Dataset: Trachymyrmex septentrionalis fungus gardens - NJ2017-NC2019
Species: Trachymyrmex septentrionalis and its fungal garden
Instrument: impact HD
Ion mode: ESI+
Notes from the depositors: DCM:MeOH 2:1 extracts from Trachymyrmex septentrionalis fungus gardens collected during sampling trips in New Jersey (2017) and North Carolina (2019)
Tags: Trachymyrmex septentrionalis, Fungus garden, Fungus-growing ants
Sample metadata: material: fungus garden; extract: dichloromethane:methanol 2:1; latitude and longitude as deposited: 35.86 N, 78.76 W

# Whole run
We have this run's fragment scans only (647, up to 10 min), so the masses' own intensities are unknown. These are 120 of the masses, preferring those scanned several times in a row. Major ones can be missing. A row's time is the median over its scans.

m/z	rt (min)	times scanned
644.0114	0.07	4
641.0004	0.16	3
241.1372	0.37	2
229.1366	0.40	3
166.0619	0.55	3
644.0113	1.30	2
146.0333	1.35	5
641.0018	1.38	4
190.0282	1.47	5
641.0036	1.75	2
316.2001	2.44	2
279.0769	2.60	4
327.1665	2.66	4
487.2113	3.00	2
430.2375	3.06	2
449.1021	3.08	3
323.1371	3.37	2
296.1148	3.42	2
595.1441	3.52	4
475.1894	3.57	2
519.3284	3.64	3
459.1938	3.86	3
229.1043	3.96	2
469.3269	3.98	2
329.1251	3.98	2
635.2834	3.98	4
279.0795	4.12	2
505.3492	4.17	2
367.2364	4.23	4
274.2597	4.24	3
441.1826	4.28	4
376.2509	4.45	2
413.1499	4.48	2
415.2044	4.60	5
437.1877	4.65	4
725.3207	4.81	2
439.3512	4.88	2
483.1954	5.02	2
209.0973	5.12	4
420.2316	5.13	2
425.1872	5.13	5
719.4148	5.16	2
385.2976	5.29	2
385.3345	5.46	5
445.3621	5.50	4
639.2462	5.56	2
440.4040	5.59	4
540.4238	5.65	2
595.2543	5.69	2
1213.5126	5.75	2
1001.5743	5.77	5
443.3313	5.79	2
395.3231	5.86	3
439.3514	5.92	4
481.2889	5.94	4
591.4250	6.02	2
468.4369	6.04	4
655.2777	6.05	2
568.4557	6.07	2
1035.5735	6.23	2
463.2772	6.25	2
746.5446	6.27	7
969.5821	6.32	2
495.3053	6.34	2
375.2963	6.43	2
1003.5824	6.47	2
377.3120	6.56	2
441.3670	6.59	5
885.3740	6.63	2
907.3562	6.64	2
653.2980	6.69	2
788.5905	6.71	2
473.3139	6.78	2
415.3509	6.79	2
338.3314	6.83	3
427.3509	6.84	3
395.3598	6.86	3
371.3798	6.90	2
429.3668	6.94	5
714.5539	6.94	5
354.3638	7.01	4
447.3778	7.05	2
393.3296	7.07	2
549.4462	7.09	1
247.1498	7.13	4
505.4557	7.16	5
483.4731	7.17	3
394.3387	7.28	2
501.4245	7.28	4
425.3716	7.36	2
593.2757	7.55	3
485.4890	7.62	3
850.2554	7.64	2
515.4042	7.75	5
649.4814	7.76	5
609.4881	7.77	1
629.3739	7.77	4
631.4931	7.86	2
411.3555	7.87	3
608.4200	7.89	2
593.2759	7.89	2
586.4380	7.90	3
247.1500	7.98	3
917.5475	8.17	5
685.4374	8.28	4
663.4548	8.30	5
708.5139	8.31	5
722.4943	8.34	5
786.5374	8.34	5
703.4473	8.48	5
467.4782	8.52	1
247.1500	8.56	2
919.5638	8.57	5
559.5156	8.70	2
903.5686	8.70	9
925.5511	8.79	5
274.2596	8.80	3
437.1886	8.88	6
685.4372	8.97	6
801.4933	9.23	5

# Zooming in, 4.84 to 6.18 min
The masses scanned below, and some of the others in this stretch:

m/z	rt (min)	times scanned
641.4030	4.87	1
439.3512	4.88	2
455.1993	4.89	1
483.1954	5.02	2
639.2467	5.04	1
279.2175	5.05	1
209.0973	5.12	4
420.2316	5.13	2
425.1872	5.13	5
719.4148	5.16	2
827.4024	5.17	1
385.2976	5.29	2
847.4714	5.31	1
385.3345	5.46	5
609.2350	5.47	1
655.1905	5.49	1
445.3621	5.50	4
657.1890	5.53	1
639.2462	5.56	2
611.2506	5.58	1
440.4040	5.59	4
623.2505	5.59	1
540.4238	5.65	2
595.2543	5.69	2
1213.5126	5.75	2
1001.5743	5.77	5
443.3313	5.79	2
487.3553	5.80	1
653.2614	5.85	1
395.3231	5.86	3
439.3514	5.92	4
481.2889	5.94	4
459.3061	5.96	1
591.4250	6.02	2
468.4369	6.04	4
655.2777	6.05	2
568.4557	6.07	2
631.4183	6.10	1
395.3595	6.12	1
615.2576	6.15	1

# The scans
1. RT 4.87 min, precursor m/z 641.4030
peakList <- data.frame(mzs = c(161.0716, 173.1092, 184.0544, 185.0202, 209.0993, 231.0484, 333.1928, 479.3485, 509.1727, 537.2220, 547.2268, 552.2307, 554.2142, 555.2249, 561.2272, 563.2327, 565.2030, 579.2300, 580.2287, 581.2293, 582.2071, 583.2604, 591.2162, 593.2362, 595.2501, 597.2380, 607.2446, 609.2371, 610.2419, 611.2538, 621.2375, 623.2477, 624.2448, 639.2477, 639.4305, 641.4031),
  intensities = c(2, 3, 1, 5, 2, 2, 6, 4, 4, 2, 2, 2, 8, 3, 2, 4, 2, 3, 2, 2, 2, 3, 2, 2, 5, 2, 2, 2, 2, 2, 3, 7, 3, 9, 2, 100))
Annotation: Tentative composition C36H58NaO8+.

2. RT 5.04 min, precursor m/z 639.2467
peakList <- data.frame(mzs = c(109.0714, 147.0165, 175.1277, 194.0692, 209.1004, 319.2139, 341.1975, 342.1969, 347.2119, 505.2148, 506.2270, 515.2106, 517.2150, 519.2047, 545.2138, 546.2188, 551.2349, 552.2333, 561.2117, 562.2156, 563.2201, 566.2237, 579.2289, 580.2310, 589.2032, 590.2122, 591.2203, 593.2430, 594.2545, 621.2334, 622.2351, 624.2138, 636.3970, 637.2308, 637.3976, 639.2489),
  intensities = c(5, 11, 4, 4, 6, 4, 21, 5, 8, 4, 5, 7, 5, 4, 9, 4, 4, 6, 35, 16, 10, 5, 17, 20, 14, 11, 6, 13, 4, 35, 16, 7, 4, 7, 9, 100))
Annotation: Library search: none. Candidate ion formulas, none certain: C30H40N4NaO8S+, score 0.09.

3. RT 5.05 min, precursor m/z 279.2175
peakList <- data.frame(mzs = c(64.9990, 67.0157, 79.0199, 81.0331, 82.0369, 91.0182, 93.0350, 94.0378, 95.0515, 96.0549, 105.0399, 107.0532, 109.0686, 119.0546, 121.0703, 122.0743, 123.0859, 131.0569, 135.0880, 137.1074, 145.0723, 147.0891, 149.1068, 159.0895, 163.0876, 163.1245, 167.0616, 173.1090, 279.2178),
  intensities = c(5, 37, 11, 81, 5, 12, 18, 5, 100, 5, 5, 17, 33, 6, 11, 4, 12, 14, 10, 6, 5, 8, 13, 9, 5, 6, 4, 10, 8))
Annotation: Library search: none. Formula: undetermined. Small ions: 149.1068 C9H13N2+, 137.1074 C8H13N2+.

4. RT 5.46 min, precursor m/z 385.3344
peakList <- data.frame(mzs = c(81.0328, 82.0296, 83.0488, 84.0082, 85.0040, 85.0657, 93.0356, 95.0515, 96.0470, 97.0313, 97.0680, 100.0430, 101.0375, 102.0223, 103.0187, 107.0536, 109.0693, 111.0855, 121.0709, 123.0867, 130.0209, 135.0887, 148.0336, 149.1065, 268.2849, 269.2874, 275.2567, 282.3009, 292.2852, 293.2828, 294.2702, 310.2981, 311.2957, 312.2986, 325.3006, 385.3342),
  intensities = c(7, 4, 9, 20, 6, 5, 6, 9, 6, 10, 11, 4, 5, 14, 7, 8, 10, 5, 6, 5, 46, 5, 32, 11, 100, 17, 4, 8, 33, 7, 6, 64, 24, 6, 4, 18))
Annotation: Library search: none. Formula: undetermined. Small ions: 84.0082 C3H2NO2+, 83.0488 C5H7O+.

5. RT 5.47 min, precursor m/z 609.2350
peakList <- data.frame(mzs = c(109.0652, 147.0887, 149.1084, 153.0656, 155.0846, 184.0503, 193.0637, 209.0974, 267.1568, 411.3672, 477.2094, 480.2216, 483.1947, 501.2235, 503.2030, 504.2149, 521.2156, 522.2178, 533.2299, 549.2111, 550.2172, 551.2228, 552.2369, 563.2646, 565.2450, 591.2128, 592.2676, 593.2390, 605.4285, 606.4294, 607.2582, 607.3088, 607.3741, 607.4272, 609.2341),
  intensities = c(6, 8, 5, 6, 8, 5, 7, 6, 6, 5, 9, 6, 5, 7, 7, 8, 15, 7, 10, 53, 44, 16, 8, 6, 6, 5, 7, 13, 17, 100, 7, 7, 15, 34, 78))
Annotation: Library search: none. Formula: undetermined. Small ions: 153.0656 C7H9N2O2+, 109.0652 C7H9O+.

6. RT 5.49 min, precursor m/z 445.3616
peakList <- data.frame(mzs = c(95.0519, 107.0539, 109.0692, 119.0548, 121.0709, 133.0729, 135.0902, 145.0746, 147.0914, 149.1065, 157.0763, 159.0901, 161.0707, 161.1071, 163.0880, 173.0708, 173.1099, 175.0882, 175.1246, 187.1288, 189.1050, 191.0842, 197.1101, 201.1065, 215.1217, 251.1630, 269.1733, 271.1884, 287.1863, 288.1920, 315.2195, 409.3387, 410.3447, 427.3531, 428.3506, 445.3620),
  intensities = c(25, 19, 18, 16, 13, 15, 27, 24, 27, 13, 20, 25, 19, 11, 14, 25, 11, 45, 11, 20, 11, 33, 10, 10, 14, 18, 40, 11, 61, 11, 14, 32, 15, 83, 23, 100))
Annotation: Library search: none. Formula: undetermined. Mass differences fit 2 H2O to 409.3387. Small ions: 161.1071 C10H13N2+, 157.0763 C10H9N2+, 147.0914 C9H11N2+.

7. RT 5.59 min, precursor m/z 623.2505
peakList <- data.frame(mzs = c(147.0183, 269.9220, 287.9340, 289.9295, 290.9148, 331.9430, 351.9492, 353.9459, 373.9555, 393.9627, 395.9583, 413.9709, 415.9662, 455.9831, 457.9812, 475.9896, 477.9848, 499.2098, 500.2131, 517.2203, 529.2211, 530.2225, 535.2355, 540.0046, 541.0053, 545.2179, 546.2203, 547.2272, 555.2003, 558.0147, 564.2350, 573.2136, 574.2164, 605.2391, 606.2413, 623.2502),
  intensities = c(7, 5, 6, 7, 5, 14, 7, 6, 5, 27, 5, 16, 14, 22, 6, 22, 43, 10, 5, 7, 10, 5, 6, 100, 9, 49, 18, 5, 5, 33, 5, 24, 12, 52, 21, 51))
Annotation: Likely formula C35H34N4O7 ([M+H]+, ion C35H35N4O7+).

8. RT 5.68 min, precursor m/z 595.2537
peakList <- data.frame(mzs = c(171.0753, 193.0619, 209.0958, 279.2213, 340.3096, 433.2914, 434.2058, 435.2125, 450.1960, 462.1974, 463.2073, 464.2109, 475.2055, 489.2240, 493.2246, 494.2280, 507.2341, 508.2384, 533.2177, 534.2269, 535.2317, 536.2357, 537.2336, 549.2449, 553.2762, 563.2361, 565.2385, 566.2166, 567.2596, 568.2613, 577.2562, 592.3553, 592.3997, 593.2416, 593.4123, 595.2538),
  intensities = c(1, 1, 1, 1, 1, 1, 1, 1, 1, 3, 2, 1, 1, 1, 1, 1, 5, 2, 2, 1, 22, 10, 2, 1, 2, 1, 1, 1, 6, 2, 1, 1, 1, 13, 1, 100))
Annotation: Tentative composition C31H40NaO10+. This scan alone may not settle the call.

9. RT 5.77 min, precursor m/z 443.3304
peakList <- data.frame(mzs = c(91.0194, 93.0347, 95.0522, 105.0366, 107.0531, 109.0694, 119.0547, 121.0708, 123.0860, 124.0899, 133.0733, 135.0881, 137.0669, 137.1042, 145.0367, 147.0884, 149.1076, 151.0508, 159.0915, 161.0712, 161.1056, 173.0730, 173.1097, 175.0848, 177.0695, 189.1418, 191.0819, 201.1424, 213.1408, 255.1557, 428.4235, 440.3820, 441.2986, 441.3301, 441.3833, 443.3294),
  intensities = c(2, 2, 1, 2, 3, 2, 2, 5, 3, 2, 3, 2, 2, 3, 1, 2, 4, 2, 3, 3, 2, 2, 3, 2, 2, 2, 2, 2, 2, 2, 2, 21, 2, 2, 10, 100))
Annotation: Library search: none. Formula: undetermined. Small ions: 159.0915 C10H11N2+, 149.1076 C9H13N2+.

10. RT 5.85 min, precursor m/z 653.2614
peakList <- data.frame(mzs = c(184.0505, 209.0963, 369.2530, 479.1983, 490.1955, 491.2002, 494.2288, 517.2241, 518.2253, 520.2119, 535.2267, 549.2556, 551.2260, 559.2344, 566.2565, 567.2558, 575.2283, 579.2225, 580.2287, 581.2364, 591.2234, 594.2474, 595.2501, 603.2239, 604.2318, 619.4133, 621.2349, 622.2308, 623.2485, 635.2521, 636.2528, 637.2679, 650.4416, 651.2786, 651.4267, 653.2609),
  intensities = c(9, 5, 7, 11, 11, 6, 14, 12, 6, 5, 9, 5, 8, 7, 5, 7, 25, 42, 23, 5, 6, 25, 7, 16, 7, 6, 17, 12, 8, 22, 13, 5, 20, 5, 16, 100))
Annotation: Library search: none. Formula: undetermined. Mass differences fit CH2O to 623.2485, CH4O to 621.2349.

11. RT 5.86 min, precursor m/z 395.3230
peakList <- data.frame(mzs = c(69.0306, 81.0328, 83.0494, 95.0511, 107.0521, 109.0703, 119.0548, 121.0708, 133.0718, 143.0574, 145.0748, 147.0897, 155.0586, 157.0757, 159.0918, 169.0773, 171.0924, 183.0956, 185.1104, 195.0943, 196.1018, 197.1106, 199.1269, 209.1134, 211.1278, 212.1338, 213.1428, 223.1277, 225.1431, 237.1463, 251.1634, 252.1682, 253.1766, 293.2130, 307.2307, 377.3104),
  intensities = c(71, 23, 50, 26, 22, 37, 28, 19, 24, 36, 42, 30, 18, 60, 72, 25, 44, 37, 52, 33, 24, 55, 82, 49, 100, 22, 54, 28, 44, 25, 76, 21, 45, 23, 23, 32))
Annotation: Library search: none. Formula: undetermined. Small ions: 159.0918 C10H11N2+, 157.0757 C10H9N2+, 83.0494 C5H7O+. Often a marker: 159.0918 (tryptophan immonium); isomers are possible.

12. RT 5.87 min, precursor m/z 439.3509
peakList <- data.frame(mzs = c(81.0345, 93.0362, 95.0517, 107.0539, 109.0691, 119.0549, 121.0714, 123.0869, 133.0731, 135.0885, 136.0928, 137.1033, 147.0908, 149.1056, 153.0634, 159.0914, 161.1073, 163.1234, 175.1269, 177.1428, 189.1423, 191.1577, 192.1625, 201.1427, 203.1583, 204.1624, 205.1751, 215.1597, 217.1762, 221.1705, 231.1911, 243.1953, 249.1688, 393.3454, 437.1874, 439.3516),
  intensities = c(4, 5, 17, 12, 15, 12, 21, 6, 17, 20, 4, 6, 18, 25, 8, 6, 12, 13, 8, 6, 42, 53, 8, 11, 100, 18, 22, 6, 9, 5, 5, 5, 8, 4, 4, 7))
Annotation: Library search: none. Formula: undetermined. Small ions: 163.1234 C10H15N2+, 161.1073 C10H13N2+, 159.0914 C10H11N2+.

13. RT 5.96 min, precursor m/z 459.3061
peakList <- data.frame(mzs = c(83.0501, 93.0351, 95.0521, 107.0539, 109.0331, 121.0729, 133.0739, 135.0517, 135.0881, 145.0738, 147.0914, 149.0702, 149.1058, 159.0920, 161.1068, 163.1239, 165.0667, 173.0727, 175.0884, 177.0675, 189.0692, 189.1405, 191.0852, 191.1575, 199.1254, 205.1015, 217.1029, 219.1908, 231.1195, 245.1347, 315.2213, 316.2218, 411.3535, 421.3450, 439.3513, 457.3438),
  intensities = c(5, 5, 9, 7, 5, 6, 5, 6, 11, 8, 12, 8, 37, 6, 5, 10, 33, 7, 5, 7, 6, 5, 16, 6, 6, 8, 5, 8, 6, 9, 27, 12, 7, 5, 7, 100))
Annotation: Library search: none. Formula: undetermined. Small ions: 159.0920 C10H11N2+, 147.0914 C9H11N2+.

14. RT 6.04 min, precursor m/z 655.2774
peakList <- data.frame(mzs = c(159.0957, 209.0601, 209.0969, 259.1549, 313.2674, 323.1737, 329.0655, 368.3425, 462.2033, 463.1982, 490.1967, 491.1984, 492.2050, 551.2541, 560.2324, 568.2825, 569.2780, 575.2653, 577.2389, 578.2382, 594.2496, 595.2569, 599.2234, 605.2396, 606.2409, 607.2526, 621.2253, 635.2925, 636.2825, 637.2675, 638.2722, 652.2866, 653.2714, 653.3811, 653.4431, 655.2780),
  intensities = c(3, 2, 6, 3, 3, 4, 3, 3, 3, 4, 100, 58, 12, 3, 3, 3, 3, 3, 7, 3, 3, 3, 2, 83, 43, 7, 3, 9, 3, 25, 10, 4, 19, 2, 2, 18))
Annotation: Tentative composition C36H39N4O8+.
Assigned peaks: 655.2780: C36H39N4O8+ (precursor); 637.2675: C36H37N4O7+ (H2O lost); 605.2396: C35H33N4O6+; 492.2050: C31H28N2O4+•; 491.1984: C34H25N3O+•; 490.1967: C27H28N3O6+; 463.1982: C25H27N4O5+; 209.0969: C15H13O+

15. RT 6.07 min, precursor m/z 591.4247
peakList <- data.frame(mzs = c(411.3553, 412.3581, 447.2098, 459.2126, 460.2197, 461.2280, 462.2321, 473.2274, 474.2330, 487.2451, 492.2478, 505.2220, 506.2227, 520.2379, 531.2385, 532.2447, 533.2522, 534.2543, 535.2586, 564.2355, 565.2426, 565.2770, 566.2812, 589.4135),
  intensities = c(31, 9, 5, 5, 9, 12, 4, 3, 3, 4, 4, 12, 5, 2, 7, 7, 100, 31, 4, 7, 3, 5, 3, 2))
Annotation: Tentative composition C35H59O7+. This scan alone may not settle the call. Some main peaks are unassigned, so the spectrum may be mixed.

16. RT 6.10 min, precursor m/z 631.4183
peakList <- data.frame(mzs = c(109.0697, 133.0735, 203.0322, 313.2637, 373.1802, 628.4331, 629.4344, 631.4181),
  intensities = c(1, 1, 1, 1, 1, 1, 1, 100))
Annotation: Tentative composition C35H60NaO8+. This scan alone may not settle the call.

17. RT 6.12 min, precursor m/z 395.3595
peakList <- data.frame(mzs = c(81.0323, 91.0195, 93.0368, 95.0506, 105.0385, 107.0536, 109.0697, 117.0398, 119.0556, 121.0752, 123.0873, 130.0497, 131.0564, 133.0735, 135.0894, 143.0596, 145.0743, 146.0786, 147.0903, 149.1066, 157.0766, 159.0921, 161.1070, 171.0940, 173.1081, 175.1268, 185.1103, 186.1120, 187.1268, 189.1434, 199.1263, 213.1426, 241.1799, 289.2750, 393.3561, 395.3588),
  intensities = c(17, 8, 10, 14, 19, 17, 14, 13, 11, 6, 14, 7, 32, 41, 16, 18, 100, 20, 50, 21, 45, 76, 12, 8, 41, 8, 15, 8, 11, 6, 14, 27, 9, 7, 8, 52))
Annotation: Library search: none. Formula: undetermined. Small ions: 161.1070 C10H13N2+, 159.0921 C10H11N2+, 130.0497 C5H8NO3+. Often a marker: 159.0921 (tryptophan immonium); isomers are possible.

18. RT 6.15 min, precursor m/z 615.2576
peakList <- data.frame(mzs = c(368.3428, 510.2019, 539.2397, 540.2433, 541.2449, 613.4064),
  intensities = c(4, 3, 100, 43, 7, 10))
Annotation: Tentative composition C34H40NaO9+.
Assigned peaks: 539.2397: C32H36NaO6+ (C2H4O3 lost)
Candidates for C34H40O9 [M+Na]+, with the chance of each: COc1cc(CC2CC#CC3CCCC34CCC(C4)Oc3cc(cc(O)c3O)C3CC(OC(=O)CO)CC2O3)ccc1O (in silico), p=0.17; not listed, p=0.83

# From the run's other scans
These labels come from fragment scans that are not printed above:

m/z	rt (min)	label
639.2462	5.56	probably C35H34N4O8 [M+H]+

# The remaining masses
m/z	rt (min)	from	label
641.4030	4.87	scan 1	tentatively C36H58NaO8+
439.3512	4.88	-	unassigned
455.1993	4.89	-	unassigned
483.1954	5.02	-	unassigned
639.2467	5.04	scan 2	unassigned
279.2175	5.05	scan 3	unassigned
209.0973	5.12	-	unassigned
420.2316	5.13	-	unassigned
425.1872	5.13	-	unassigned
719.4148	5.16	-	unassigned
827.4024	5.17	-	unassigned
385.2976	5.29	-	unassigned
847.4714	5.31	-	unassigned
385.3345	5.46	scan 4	unassigned
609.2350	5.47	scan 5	unassigned
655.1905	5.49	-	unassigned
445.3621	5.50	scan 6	unassigned
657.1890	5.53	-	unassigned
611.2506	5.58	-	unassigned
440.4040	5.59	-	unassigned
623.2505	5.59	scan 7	probably C35H34N4O7 [M+H]+
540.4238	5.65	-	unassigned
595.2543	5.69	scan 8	tentatively C31H40NaO10+
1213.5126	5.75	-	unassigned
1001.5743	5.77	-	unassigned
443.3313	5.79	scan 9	unassigned
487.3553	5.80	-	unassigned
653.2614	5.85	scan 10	unassigned
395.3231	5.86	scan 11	unassigned
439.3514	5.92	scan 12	unassigned
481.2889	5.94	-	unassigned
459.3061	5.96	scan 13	unassigned
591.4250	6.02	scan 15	tentatively C35H59O7+ (the spectrum may be mixed)
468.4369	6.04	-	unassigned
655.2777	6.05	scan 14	tentatively C36H39N4O8+
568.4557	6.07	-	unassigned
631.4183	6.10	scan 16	tentatively C35H60NaO8+
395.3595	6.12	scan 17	unassigned
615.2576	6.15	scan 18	tentatively C34H40NaO9+